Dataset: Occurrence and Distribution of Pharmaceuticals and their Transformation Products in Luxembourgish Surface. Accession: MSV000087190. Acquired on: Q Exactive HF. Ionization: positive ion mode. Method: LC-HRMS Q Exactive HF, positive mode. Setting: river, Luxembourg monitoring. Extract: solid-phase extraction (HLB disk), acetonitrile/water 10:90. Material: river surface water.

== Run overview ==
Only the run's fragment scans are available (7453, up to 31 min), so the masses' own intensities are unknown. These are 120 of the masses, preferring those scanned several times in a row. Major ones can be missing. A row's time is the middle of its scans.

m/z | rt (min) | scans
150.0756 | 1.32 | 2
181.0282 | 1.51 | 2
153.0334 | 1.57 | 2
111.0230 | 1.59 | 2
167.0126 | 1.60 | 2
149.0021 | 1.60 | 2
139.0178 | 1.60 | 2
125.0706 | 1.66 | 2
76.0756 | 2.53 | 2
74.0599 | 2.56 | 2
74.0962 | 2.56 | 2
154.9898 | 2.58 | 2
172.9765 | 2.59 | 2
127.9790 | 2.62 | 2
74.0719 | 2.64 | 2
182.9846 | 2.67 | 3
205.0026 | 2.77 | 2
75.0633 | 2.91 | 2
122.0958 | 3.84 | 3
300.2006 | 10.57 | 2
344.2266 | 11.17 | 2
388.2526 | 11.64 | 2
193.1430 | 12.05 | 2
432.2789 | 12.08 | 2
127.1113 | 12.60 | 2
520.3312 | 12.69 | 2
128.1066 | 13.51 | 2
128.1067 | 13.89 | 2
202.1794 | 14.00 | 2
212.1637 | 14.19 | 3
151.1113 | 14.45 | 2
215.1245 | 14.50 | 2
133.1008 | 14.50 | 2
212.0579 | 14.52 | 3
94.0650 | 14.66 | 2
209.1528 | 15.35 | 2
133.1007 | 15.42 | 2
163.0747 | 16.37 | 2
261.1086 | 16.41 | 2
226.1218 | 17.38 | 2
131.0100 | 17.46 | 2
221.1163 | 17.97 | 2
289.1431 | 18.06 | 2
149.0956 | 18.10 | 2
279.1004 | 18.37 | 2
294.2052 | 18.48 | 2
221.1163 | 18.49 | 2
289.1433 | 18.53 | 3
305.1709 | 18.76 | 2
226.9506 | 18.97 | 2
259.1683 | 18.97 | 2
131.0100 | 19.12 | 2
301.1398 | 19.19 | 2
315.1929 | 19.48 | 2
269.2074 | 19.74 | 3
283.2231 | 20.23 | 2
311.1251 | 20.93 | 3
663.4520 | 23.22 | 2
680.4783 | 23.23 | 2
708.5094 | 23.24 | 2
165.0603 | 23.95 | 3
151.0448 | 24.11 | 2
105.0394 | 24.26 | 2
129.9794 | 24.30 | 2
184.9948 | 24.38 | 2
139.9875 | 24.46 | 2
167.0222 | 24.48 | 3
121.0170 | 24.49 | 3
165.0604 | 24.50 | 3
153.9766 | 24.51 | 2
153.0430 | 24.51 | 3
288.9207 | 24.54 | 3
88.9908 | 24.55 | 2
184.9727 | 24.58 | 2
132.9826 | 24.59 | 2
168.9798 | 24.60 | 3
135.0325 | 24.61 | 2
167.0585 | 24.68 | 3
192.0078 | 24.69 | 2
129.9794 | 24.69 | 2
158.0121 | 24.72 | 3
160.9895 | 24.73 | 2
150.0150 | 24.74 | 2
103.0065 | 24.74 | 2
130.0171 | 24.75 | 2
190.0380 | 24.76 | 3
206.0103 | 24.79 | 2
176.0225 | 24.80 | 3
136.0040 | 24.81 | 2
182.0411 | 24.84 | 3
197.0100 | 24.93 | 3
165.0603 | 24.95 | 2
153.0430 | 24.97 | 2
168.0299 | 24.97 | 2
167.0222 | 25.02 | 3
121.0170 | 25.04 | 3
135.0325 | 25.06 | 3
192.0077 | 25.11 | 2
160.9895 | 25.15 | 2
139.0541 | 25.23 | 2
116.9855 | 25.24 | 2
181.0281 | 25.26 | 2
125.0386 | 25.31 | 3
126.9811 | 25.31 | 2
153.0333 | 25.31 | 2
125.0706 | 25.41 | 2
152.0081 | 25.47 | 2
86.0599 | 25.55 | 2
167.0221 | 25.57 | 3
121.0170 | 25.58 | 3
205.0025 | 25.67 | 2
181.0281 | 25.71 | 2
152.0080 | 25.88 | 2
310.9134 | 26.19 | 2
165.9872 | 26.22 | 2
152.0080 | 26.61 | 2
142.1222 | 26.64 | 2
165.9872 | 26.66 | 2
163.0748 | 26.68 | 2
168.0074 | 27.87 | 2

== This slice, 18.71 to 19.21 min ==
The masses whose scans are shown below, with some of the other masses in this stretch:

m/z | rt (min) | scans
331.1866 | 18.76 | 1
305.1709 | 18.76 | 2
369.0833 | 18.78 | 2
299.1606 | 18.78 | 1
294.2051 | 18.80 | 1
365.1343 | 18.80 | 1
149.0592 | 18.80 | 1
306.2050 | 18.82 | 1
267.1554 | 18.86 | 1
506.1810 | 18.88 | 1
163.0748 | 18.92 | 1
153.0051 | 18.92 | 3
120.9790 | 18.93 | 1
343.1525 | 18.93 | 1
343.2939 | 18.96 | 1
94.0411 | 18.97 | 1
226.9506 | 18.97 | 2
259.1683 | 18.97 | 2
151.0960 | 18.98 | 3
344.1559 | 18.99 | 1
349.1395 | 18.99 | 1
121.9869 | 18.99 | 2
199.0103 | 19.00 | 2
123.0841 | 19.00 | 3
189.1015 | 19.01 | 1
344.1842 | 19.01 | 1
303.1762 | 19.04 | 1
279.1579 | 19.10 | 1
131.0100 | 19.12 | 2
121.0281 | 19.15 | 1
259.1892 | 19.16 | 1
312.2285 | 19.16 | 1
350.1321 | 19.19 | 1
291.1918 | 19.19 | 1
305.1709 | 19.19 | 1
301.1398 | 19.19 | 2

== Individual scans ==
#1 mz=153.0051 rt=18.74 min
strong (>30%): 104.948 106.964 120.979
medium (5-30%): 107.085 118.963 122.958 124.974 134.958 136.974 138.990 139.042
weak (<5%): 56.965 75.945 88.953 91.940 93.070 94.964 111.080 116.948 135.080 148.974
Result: Reads as inorganic or metal-containing ion. Confidence 0.80.

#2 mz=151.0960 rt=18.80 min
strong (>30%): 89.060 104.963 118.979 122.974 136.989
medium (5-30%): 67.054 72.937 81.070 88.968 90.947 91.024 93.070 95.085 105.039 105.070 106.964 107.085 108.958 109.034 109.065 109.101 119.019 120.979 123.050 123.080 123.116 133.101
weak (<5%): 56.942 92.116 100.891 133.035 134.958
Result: C6H15O4+; most likely C6H14O4 as [M+H]+. No structure assigned. Much of the strong signal is not assigned to this ion.

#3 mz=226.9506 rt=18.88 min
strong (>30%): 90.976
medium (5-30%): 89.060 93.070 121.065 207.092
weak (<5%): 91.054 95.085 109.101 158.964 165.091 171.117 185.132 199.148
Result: Reads as salt cluster ion. Confidence 0.97.

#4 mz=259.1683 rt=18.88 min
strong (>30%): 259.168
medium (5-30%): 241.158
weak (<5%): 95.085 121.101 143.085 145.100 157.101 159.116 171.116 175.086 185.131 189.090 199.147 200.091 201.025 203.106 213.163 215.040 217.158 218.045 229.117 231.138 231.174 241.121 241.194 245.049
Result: Tentative composition C17H23O2+. Confidence 0.73.
Peak formulas, by exact mass: 95.085 C7H11+; 121.101 C9H13+; 145.100 C11H13+; 157.101 C12H13+; 159.116 C12H15+; 171.116 C13H15+ (C4H8O2 lost); 185.131 C14H17+ (C3H6O2 lost); 189.090 C12H13O2+ (C5H10 lost); 199.147 C15H19+ (C2H4O2 lost); 203.106 C13H15O2+ (C4H8 lost); 213.163 C16H21+ (CH2O2 lost); 231.138 C15H19O2+ (C2H4 lost); 231.174 C16H23O+ (CO lost); 241.158 C17H21O+ (H2O lost); 259.168 precursor

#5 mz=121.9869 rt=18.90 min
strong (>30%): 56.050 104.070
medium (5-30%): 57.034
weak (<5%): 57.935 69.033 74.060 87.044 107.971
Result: Reads as inorganic or metal-containing ion. This scan alone may not settle the call. Confidence 0.78.

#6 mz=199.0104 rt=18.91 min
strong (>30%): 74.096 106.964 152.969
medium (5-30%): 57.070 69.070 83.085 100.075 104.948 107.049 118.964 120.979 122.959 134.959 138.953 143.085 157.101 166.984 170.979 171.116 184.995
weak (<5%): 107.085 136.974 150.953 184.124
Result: Reads as nickel adduct ion (NiC4H13O5+). Confidence 0.73.

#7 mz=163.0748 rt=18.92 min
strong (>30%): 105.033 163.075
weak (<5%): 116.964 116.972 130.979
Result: The ion is C10H11O2+. Confidence 1.00.
Peak formulas, by exact mass: 105.033 C7H5O+ (C3H6O lost); 163.075 precursor

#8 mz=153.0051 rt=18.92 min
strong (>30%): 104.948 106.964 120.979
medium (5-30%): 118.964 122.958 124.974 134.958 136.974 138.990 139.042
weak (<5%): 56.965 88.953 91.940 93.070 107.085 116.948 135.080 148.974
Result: Reads as inorganic or metal-containing ion. Confidence 0.80.

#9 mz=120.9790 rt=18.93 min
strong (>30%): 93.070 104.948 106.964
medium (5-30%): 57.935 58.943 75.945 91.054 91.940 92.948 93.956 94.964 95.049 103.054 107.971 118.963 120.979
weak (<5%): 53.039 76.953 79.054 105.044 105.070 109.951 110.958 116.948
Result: Reads as inorganic or metal-containing ion. Confidence 0.80.

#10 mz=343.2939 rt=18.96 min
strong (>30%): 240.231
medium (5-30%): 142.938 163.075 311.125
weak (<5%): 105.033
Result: Tentative composition C19H39N2O3+. Confidence 0.83. Likely class: Carboxylic acids and derivatives.
Peak formulas, by exact mass: 105.033 C7H5O+; 163.075 C10H11O2+; 240.231 C15H30NO+

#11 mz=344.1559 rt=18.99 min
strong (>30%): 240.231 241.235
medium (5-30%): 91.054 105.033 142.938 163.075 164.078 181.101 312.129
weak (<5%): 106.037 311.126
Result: Precursor loses CH4O to 312.129. Small ions: 91.054 C7H7+.

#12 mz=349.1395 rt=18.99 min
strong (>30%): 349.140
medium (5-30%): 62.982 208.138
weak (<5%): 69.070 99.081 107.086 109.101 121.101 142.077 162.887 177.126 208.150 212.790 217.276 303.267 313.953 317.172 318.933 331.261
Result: Small ions: 121.101 C9H13+, 109.101 C8H13+, 107.086 C8H11+, 99.081 C6H11O+, 69.070 C5H9+.

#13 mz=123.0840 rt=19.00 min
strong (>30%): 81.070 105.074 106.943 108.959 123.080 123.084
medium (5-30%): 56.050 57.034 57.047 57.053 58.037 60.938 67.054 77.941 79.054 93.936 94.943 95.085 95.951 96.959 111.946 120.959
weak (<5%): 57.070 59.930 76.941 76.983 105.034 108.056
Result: Reads as inorganic or metal-containing ion. This scan alone may not settle the call. Confidence 0.78.

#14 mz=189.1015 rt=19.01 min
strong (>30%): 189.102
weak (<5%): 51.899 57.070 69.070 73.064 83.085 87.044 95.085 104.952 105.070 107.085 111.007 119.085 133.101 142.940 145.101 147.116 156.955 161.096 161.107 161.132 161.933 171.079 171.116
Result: Tentative composition C11H13N2O+. This scan alone may not settle the call.

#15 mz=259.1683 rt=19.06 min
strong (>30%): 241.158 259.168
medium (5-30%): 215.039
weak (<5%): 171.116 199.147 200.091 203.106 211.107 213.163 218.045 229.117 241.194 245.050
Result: Tentative composition C17H23O2+. Confidence 0.73.
Peak formulas, by exact mass: 213.163 C16H21+ (CH2O2 lost); 241.158 C17H21O+ (H2O lost); 259.168 precursor

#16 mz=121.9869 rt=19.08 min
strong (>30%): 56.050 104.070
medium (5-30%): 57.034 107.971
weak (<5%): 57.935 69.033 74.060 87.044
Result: Reads as inorganic or metal-containing ion. This scan alone may not settle the call. Confidence 0.78.

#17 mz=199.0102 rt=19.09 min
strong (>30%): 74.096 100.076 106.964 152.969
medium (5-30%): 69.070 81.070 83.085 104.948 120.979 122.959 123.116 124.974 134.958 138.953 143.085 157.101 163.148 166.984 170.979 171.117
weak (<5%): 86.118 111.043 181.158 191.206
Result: Reads as nickel adduct ion (NiC4H13O5+). Confidence 0.73.

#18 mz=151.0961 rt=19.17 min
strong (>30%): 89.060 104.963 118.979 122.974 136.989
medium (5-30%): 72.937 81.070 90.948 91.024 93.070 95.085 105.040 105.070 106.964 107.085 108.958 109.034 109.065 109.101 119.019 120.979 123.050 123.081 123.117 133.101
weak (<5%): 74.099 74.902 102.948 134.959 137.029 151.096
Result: C6H15O4+; most likely C6H14O4 as [M+H]+. No structure assigned. Much of the strong signal is not assigned to this ion.

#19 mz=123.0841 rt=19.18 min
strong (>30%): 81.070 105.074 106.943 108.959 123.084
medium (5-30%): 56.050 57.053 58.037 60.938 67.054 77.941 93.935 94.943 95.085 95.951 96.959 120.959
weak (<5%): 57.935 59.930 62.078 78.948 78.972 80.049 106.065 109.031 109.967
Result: Reads as inorganic or metal-containing ion. This scan alone may not settle the call. Confidence 0.78.

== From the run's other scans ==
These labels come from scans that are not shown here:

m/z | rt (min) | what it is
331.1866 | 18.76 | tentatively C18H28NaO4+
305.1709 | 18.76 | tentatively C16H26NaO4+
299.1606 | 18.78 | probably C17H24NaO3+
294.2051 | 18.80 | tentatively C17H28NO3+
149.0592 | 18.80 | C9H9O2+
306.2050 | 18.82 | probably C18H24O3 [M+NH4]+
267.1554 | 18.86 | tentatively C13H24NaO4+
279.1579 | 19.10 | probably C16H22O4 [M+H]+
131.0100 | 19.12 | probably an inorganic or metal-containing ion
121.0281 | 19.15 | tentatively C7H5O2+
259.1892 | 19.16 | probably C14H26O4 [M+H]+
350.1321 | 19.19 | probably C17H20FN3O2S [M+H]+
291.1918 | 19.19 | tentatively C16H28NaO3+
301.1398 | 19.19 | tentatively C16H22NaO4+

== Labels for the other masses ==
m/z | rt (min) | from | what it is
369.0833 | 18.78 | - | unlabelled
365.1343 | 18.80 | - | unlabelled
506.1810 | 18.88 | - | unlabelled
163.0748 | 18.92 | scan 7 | C10H11O2+
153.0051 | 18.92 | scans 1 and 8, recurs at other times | probably an inorganic or metal-containing ion (perhaps background, or a peak's tail)
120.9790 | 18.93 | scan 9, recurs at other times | probably an inorganic or metal-containing ion (perhaps background, or a peak's tail)
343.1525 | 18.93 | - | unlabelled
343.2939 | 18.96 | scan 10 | tentatively C19H39N2O3+
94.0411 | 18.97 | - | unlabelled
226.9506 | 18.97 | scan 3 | probably a salt cluster ion
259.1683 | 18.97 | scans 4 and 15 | tentatively C17H23O2+
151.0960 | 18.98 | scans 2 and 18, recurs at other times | probably C6H14O4 [M+H]+ (the spectrum may be mixed) (perhaps background, or a peak's tail)
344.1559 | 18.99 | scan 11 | unlabelled
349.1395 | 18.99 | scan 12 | unlabelled
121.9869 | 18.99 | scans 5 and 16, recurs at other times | probably an inorganic or metal-containing ion (perhaps background, or a peak's tail)
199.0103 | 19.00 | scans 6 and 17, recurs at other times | probably a nickel adduct ion (perhaps background, or a peak's tail)
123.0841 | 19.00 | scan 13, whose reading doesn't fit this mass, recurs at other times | unlabelled (perhaps background, or a peak's tail)
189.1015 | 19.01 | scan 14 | tentatively C11H13N2O+
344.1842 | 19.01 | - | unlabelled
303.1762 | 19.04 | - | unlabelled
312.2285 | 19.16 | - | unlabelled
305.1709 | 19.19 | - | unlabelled